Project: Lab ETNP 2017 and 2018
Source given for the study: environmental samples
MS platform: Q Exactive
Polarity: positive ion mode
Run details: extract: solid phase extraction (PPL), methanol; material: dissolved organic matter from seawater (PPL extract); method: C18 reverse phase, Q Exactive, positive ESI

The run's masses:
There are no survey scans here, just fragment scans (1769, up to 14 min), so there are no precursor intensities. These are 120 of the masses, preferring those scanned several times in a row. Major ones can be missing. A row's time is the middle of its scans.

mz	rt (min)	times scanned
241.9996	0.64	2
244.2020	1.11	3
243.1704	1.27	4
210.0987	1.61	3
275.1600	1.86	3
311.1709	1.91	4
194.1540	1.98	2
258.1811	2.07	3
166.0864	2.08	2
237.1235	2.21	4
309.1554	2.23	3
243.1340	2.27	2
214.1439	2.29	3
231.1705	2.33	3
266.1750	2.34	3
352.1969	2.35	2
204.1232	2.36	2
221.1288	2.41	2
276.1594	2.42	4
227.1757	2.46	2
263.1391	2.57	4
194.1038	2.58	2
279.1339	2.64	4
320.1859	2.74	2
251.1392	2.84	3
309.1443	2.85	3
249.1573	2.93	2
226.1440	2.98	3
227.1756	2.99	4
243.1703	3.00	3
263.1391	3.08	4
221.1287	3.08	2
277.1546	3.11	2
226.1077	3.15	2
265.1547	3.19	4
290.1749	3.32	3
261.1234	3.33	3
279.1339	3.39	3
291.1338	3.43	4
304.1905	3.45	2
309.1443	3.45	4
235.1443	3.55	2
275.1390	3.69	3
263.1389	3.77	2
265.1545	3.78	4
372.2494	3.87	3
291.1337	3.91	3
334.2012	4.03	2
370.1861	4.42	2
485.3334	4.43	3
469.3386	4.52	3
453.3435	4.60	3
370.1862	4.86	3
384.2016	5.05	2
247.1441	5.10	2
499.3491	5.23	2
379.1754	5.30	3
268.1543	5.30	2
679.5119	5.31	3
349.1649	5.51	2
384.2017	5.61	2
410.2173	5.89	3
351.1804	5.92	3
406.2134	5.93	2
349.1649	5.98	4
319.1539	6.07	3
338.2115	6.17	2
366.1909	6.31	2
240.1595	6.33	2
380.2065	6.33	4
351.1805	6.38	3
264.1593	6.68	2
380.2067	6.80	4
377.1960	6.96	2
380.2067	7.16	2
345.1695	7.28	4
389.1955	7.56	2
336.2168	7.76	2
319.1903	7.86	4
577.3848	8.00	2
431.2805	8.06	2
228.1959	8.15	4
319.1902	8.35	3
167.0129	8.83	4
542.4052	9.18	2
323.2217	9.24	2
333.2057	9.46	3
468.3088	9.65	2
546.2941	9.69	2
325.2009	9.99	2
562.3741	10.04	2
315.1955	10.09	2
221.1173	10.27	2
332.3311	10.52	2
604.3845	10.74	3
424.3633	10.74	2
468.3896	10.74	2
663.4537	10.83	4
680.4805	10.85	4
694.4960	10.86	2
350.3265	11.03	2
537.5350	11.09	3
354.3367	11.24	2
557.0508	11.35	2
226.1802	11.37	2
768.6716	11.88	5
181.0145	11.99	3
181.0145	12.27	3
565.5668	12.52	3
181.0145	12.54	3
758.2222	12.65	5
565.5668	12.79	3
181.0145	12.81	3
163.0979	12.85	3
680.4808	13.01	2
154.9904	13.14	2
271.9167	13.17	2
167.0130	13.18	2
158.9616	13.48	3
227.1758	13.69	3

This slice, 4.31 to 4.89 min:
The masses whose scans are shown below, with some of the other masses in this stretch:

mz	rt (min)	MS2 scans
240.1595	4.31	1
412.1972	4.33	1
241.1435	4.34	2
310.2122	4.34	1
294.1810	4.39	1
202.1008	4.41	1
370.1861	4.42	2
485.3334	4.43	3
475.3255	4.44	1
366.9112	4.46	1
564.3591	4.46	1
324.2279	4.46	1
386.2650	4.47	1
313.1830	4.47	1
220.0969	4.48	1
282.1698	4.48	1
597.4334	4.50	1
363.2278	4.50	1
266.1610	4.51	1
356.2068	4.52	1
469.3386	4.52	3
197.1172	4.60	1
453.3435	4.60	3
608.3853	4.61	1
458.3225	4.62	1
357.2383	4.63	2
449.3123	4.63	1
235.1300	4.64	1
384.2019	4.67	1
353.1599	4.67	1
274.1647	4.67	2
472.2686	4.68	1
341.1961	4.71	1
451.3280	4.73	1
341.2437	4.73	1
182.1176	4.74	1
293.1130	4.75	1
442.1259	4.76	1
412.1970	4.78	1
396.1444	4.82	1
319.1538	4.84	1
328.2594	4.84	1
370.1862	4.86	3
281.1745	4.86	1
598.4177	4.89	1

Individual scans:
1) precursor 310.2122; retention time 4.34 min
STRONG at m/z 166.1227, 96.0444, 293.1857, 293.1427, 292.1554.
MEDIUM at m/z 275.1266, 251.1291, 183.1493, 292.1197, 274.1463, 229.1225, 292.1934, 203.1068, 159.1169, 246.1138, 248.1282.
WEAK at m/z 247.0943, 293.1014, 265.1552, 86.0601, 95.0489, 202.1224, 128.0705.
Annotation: Precursor loses NH3 to 293.1857. Tentative formulas, best first: C16H28N3O3+ 0.94. The first would be C16H27N3O3 as [M+H]+. Assuming C16H28N3O3+: peaks explained: 293.1857 C16H25N2O3+, 203.1068 C13H15O2+, 183.1493 C10H19N2O+, 166.1227 C10H16NO+, 159.1169 C12H15+, 96.0444 C5H6NO+.

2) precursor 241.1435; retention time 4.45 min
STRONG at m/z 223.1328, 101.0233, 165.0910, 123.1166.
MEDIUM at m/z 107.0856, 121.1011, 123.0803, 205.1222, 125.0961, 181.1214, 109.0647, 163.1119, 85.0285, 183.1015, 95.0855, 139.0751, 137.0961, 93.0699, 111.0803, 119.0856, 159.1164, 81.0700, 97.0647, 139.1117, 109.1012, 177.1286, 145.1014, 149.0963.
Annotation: C13H21O4+; most likely C13H20O4 as [M+H]+. No structure assigned. Estimated probability 0.94.
Peak assignments:
- 81.0700 = C6H9+
- 85.0285 = C4H5O2+
- 93.0699 = C7H9+
- 95.0855 = C7H11+
- 97.0647 = C6H9O+
- 101.0233 = C4H5O3+
- 107.0856 = C8H11+
- 109.0647 = C7H9O+
- 109.1012 = C8H13+
- 111.0803 = C7H11O+
- 119.0856 = C9H11+
- 121.1011 = C9H13+
- 123.0803 = C8H11O+
- 123.1166 = C9H15+
- 125.0961 = C8H13O+
- 137.0961 = C9H13O+
- 139.0751 = C8H11O2+
- 139.1117 = C9H15O+
- 145.1014 = C11H13+
- 149.0963 = C10H13O+
- 159.1164 = C12H15+
- 163.1119 = C11H15O+
- 165.0910 = C10H13O2+
- 181.1214 = C11H17O2+
- 183.1015 = C10H15O3+
- 205.1222 = C13H17O2+
- 223.1328 = C13H19O3+

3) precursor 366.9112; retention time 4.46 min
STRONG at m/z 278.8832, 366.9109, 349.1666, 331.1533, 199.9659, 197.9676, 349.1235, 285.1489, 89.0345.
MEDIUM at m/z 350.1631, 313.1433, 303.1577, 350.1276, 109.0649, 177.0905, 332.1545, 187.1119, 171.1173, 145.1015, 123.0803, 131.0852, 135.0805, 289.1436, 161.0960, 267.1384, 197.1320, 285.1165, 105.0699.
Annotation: Low-mass fragments fit 145.1015 C11H13+, 135.0805 C9H11O+, 131.0852 C10H11+, 123.0803 C8H11O+, 109.0649 C7H9O+, 105.0699 C8H9+.

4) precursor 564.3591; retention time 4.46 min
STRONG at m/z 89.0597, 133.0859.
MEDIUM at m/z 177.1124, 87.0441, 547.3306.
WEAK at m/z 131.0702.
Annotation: C24H50O13, [M+NH4]+: dodecaethylene glycol or an isomer (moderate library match). OCCOCCOCCOCCOCCOCCOCCOCCOCCOCCOCCOCCO. Compound class: Organic oxygen compounds > Organooxygen compounds.
Peak assignments:
- 87.0441 = C4H7O2+
- 89.0597 = C4H9O2+
- 131.0702 = C6H11O3+
- 133.0859 = C6H13O3+
- 177.1124 = C8H17O4+
- 547.3306 = C24H51O13+

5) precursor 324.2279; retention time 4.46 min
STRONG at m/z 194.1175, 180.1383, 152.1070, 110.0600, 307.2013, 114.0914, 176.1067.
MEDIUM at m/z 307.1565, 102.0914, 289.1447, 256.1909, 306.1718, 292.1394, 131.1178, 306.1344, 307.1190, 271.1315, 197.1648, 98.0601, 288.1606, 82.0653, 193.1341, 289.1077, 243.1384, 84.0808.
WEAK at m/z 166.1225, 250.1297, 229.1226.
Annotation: Composition C17H30N3O3+; not identified further. Estimated probability 0.91.
Peak assignments:
- 82.0653 = C5H8N+
- 84.0808 = C5H10N+
- 98.0601 = C5H8NO+
- 102.0914 = C5H12NO+
- 110.0600 = C6H8NO+
- 114.0914 = C6H12NO+
- 131.1178 = C6H15N2O+
- 152.1070 = C9H14NO+
- 166.1225 = C10H16NO+
- 176.1067 = C11H14NO+
- 180.1383 = C11H18NO+
- 193.1341 = C11H17N2O+
- 194.1175 = C11H16NO2+
- 197.1648 = C11H21N2O+
- 256.1909 = C14H26NO3+
- 307.2013 = C17H27N2O3+

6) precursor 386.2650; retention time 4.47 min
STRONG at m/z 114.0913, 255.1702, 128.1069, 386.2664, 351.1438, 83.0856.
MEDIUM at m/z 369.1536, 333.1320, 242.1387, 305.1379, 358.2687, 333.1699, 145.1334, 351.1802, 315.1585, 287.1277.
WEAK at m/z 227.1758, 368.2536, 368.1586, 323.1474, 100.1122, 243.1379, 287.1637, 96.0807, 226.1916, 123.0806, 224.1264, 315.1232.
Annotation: C19H36N3O5+; most likely C19H35N3O5 as [M+H]+. No structure assigned. Estimated probability 0.95.
Peak assignments:
- 83.0856 = C6H11+
- 100.1122 = C6H14N+
- 114.0913 = C6H12NO+
- 128.1069 = C7H14NO+
- 145.1334 = C7H17N2O+
- 227.1758 = C12H23N2O2+
- 242.1387 = C12H20NO4+
- 255.1702 = C13H23N2O3+
- 358.2687 = C18H36N3O4+
- 368.2536 = C19H34N3O4+
- 386.2664 = precursor

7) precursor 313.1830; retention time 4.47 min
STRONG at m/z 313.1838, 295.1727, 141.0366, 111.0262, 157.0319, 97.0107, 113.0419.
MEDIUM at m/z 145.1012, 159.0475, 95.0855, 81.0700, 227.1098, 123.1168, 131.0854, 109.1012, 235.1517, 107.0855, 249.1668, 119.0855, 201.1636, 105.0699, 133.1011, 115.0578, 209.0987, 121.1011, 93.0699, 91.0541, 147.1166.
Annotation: Ion formula probably C17H29O3S+. Estimated probability 0.85.
Peak assignments:
- 81.0700 = C6H9+
- 91.0541 = C7H7+
- 93.0699 = C7H9+
- 95.0855 = C7H11+
- 97.0107 = C5H5S+
- 105.0699 = C8H9+
- 107.0855 = C8H11+
- 109.1012 = C8H13+
- 111.0262 = C6H7S+
- 113.0419 = C6H9S+
- 115.0578 = C6H11S+
- 119.0855 = C9H11+
- 121.1011 = C9H13+
- 123.1168 = C9H15+
- 131.0854 = C10H11+
- 133.1011 = C10H13+
- 141.0366 = C7H9OS+
- 145.1012 = C11H13+
- 147.1166 = C11H15+
- 157.0319 = C7H9O2S+
- 159.0475 = C7H11O2S+
- 201.1636 = C15H21+
- 209.0987 = C12H17OS+
- 227.1098 = C12H19O2S+
- 235.1517 = C15H23S+
- 249.1668 = C16H25S+
- 295.1727 = C17H27O2S+
- 313.1838 = precursor

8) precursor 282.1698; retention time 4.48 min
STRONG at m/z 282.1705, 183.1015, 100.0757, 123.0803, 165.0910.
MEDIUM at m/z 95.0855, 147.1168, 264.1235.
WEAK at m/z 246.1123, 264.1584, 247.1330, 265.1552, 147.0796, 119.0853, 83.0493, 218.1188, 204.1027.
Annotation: Composition C15H24NO4+; not identified further. Estimated probability 1.00.
Peak assignments:
- 95.0855 = C7H11+
- 100.0757 = C5H10NO+
- 119.0853 = C9H11+
- 123.0803 = C8H11O+
- 147.0796 = C10H11O+
- 147.1168 = C11H15+
- 165.0910 = C10H13O2+
- 183.1015 = C10H15O3+
- 247.1330 = C15H19O3+
- 264.1584 = C15H22NO3+
- 282.1705 = precursor

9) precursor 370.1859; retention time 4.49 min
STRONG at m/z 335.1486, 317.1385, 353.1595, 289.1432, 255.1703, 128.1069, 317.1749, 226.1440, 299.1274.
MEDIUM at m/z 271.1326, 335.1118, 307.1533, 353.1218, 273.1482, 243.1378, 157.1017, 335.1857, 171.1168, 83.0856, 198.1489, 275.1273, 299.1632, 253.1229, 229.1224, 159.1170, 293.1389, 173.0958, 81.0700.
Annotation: Composition C18H28NO7+; not identified further. Estimated probability 1.00.
Peak assignments:
- 81.0700 = C6H9+
- 83.0856 = C6H11+
- 157.1017 = C12H13+
- 159.1170 = C12H15+
- 171.1168 = C13H15+
- 173.0958 = C12H13O+
- 198.1489 = C11H20NO2+
- 226.1440 = C12H20NO3+
- 229.1224 = C15H17O2+
- 243.1378 = C16H19O2+
- 253.1229 = C17H17O2+
- 271.1326 = C17H19O3+
- 273.1482 = C17H21O3+
- 275.1273 = C16H19O4+
- 289.1432 = C17H21O4+
- 293.1389 = C16H21O5+
- 299.1274 = C18H19O4+
- 307.1533 = C17H23O5+
- 317.1385 = C18H21O5+
- 335.1486 = C18H23O6+
- 353.1595 = C18H25O7+

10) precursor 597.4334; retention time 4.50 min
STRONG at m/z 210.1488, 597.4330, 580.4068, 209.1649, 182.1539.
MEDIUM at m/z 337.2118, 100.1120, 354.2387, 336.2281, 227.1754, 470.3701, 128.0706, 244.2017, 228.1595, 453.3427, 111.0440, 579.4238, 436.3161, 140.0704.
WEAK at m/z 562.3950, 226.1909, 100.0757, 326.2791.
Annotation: C30H57N6O6+; most likely C30H56N6O6 as [M+H]+. No structure assigned. Estimated probability 0.95. Class: Fatty Acyls.
Candidates for C30H56N6O6 [M+H]+, with the chance of each:
- NC(=O)CCCCC(=O)NCCCCCCNC(=O)CCCCC(=O)NCCCCCCNC(=O)CCCCC(N)=O (in silico) (14%)
- none of these (86%)
Peak assignments:
- 100.0757 = C5H10NO+
- 100.1120 = C6H14N+
- 111.0440 = C6H7O2+
- 128.0706 = C6H10NO2+
- 140.0704 = C7H10NO2+
- 182.1539 = C11H20NO+
- 209.1649 = C12H21N2O+
- 210.1488 = C12H20NO2+
- 226.1909 = C12H24N3O+
- 227.1754 = C12H23N2O2+
- 228.1595 = C12H22NO3+
- 244.2017 = C12H26N3O2+
- 336.2281 = C18H30N3O3+
- 337.2118 = C18H29N2O4+
- 354.2387 = C18H32N3O4+
- 436.3161 = C24H42N3O4+
- 453.3427 = C24H45N4O4+
- 470.3701 = C24H48N5O4+
- 562.3950 = C30H52N5O5+
- 579.4238 = C30H55N6O5+
- 580.4068 = C30H54N5O6+
- 597.4330 = precursor

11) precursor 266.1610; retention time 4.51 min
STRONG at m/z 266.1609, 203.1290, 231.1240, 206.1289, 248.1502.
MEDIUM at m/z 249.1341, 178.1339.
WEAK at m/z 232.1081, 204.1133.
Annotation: C12H20N5O2+; most likely C12H19N5O2 as [M+H]+. No structure assigned. Estimated probability 0.76.
Peak assignments:
- 178.1339 = C10H16N3+
- 203.1290 = C11H15N4+
- 206.1289 = C11H16N3O+
- 231.1240 = C12H15N4O+
- 248.1502 = C12H18N5O+
- 249.1341 = C12H17N4O2+
- 266.1609 = precursor

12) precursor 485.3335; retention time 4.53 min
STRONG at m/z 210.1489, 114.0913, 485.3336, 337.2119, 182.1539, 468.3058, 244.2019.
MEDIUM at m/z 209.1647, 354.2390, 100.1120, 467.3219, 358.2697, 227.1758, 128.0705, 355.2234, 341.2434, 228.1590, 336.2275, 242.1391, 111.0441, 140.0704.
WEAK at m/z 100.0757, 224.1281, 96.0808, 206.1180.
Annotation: C24H45N4O6+; most likely C24H44N4O6 as [M+H]+. No structure assigned. Estimated probability 0.98. Class: Fatty Acyls.
Peak assignments:
- 100.1120 = C6H14N+
- 111.0441 = C6H7O2+
- 114.0913 = C6H12NO+
- 128.0705 = C6H10NO2+
- 140.0704 = C7H10NO2+
- 182.1539 = C11H20NO+
- 209.1647 = C12H21N2O+
- 210.1489 = C12H20NO2+
- 227.1758 = C12H23N2O2+
- 228.1590 = C12H22NO3+
- 242.1391 = C12H20NO4+
- 244.2019 = C12H26N3O2+
- 336.2275 = C18H30N3O3+
- 337.2119 = C18H29N2O4+
- 341.2434 = C18H33N2O4+
- 354.2390 = C18H32N3O4+
- 355.2234 = C18H31N2O5+
- 358.2697 = C18H36N3O4+
- 467.3219 = C24H43N4O5+
- 468.3058 = C24H42N3O6+
- 485.3336 = precursor

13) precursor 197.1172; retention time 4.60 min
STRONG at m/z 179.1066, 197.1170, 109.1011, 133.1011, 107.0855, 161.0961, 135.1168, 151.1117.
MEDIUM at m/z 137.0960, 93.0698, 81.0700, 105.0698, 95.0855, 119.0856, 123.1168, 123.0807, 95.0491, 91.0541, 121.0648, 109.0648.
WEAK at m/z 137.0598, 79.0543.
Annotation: [M+H]+, C11H16O3, OC1CC(C)(C)C2=CC(=O)OC2(C)C1, Loliolide [level 2]. Compound class: Benzofurans.
Peak assignments:
- 79.0543 = C6H7+
- 81.0700 = C6H9+
- 91.0541 = C7H7+
- 93.0698 = C7H9+
- 95.0491 = C6H7O+
- 95.0855 = C7H11+
- 105.0698 = C8H9+
- 107.0855 = C8H11+
- 109.0648 = C7H9O+
- 109.1011 = C8H13+
- 119.0856 = C9H11+
- 121.0648 = C8H9O+
- 123.0807 = C8H11O+
- 123.1168 = C9H15+
- 133.1011 = C10H13+
- 135.1168 = C10H15+
- 137.0598 = C8H9O2+
- 137.0960 = C9H13O+
- 151.1117 = C10H15O+
- 161.0961 = C11H13O+
- 179.1066 = C11H15O2+
- 197.1170 = precursor

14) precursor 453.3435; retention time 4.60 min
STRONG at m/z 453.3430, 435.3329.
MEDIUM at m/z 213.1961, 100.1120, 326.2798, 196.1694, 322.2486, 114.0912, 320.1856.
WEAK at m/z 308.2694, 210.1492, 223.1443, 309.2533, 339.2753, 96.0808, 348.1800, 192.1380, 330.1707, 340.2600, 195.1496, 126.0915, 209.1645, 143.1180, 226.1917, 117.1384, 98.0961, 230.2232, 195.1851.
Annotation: C24H45N4O4+; most likely C24H44N4O4 as [M+H]+. No structure assigned. Estimated probability 0.98. Class: Lactams.
Candidates for C24H44N4O4 [M+H]+, with the chance of each:
- O=C1CCCCCNC(=O)CCCCCNC(=O)CCCCC(=O)NCCCCCCN1 (in silico) (9%)
- O=C1CCCCC(=O)NCCCCCCNC(=O)CCCCC(=O)NCCCCCCN1 (8%)
- O=C1CCCCCNC(=O)CCCCCNC(=O)CCCCCNC(=O)CCCCCN1 (6%)
- none of these (77%)
Peak assignments:
- 96.0808 = C6H10N+
- 100.1120 = C6H14N+
- 114.0912 = C6H12NO+
- 126.0915 = C7H12NO+
- 143.1180 = C7H15N2O+
- 192.1380 = C12H18NO+
- 195.1496 = C11H19N2O+
- 196.1694 = C12H22NO+
- 209.1645 = C12H21N2O+
- 210.1492 = C12H20NO2+
- 213.1961 = C12H25N2O+
- 223.1443 = C12H19N2O2+
- 226.1917 = C12H24N3O+
- 308.2694 = C18H34N3O+
- 309.2533 = C18H33N2O2+
- 322.2486 = C18H32N3O2+
- 326.2798 = C18H36N3O2+
- 339.2753 = C18H35N4O2+
- 340.2600 = C18H34N3O3+
- 435.3329 = C24H43N4O3+
- 453.3430 = precursor

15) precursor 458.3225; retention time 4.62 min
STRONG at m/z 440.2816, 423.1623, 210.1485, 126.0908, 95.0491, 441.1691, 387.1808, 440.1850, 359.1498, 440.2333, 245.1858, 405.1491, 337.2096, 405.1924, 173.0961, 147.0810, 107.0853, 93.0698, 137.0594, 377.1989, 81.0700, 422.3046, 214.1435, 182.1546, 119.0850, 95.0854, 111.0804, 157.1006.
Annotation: C23H44N3O6+; most likely C23H43N3O6 as [M+H]+. No structure assigned. This scan alone may not settle the call. Estimated probability 0.83.
Peak assignments:
- 81.0700 = C6H9+
- 93.0698 = C7H9+
- 95.0491 = C6H7O+
- 95.0854 = C7H11+
- 107.0853 = C8H11+
- 111.0804 = C7H11O+
- 119.0850 = C9H11+
- 126.0908 = C7H12NO+
- 137.0594 = C8H9O2+
- 147.0810 = C10H11O+
- 157.1006 = C12H13+
- 173.0961 = C12H13O+
- 182.1546 = C11H20NO+
- 210.1485 = C12H20NO2+
- 214.1435 = C11H20NO3+
- 245.1858 = C12H25N2O3+

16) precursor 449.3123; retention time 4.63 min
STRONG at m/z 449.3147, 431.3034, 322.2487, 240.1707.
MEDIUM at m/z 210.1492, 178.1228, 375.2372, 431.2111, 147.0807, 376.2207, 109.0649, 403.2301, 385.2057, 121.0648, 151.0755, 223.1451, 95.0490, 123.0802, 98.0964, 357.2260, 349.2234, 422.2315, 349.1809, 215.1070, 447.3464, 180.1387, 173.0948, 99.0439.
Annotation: C24H41N4O4+; most likely C24H40N4O4 as [M+H]+. No structure assigned. Estimated probability 0.74.
Peak assignments:
- 95.0490 = C6H7O+
- 98.0964 = C6H12N+
- 99.0439 = C5H7O2+
- 109.0649 = C7H9O+
- 121.0648 = C8H9O+
- 123.0802 = C8H11O+
- 147.0807 = C10H11O+
- 151.0755 = C9H11O2+
- 173.0948 = C10H11N3+•
- 178.1228 = C11H16NO+
- 180.1387 = C11H18NO+
- 210.1492 = C12H20NO2+
- 215.1070 = C14H15O2+
- 223.1451 = C12H19N2O2+
- 240.1707 = C12H22N3O2+
- 322.2487 = C18H32N3O2+
- 349.2234 = C18H29N4O3+
- 449.3147 = precursor

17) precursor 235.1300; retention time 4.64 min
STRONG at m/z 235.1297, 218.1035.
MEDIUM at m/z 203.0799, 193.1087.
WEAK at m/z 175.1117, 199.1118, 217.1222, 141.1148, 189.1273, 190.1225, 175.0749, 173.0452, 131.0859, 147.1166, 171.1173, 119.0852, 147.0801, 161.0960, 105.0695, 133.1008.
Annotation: C10H15N6O+; most likely C10H14N6O as [M+H]+. No structure assigned. Estimated probability 0.72.
Peak assignments:
- 193.1087 = C9H13N4O+
- 203.0799 = C9H9N5O+•
- 218.1035 = C10H12N5O+
- 235.1297 = precursor

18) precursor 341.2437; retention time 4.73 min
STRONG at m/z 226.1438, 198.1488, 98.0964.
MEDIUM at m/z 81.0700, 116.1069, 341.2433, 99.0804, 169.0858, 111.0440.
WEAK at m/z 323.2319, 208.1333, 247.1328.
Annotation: C18H33N2O4+; most likely C18H32N2O4 as [M+H]+. No structure assigned. Estimated probability 0.95.
Peak assignments:
- 81.0700 = C6H9+
- 98.0964 = C6H12N+
- 99.0804 = C6H11O+
- 111.0440 = C6H7O2+
- 116.1069 = C6H14NO+
- 169.0858 = C9H13O3+
- 198.1488 = C11H20NO2+
- 226.1438 = C12H20NO3+
- 323.2319 = C18H31N2O3+
- 341.2433 = precursor

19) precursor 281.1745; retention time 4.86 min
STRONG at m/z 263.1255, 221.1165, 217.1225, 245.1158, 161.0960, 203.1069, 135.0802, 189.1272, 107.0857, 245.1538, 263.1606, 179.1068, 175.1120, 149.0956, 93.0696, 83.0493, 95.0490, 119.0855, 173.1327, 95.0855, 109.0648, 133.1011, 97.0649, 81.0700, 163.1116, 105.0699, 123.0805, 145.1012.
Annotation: Composition C16H25O4+; not identified further. Estimated probability 0.97.
Peak assignments:
- 81.0700 = C6H9+
- 83.0493 = C5H7O+
- 93.0696 = C7H9+
- 95.0490 = C6H7O+
- 95.0855 = C7H11+
- 97.0649 = C6H9O+
- 105.0699 = C8H9+
- 107.0857 = C8H11+
- 109.0648 = C7H9O+
- 119.0855 = C9H11+
- 123.0805 = C8H11O+
- 133.1011 = C10H13+
- 135.0802 = C9H11O+
- 145.1012 = C11H13+
- 149.0956 = C10H13O+
- 161.0960 = C11H13O+
- 163.1116 = C11H15O+
- 173.1327 = C13H17+
- 175.1120 = C12H15O+
- 179.1068 = C11H15O2+
- 189.1272 = C13H17O+
- 203.1069 = C13H15O2+
- 217.1225 = C14H17O2+
- 221.1165 = C13H17O3+
- 245.1538 = C16H21O2+

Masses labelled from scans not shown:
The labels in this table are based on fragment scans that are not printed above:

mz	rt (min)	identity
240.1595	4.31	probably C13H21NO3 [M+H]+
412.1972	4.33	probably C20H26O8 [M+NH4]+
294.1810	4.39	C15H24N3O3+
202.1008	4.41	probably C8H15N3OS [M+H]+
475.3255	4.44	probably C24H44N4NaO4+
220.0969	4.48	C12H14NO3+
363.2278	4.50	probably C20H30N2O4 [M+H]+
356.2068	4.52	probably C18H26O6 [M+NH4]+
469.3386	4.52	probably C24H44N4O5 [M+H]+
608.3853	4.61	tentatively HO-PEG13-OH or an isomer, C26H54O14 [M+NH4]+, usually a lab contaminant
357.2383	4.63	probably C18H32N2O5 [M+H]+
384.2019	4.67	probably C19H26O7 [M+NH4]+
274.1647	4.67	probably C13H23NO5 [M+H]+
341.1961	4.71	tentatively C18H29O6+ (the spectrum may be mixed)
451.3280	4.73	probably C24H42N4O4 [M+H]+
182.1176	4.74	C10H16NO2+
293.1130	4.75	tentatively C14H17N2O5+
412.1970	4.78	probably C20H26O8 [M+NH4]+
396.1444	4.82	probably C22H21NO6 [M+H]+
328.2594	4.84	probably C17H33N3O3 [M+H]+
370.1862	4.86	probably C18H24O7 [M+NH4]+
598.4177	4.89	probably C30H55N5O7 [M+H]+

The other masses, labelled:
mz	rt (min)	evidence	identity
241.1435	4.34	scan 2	probably C13H20O4 [M+H]+
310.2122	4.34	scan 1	unlabelled
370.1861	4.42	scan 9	C18H28NO7+
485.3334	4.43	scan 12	probably C24H44N4O6 [M+H]+
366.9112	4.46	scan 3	unlabelled
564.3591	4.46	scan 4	tentatively dodecaethylene glycol or an isomer, C24H50O13 [M+NH4]+, usually a lab contaminant
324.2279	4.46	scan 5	C17H30N3O3+
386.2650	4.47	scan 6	probably C19H35N3O5 [M+H]+
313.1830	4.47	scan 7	tentatively C17H29O3S+
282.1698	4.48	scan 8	C15H24NO4+
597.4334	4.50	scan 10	probably C30H56N6O6 [M+H]+
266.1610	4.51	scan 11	probably C12H19N5O2 [M+H]+
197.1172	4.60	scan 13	putatively Loliolide, C11H16O3 [M+H]+
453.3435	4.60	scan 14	probably C24H44N4O4 [M+H]+
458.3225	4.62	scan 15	probably C23H43N3O6 [M+H]+
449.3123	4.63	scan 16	probably C24H40N4O4 [M+H]+
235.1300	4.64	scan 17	probably C10H14N6O [M+H]+
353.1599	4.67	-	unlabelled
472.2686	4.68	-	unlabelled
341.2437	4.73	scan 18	probably C18H32N2O4 [M+H]+
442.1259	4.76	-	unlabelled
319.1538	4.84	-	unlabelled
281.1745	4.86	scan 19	C16H25O4+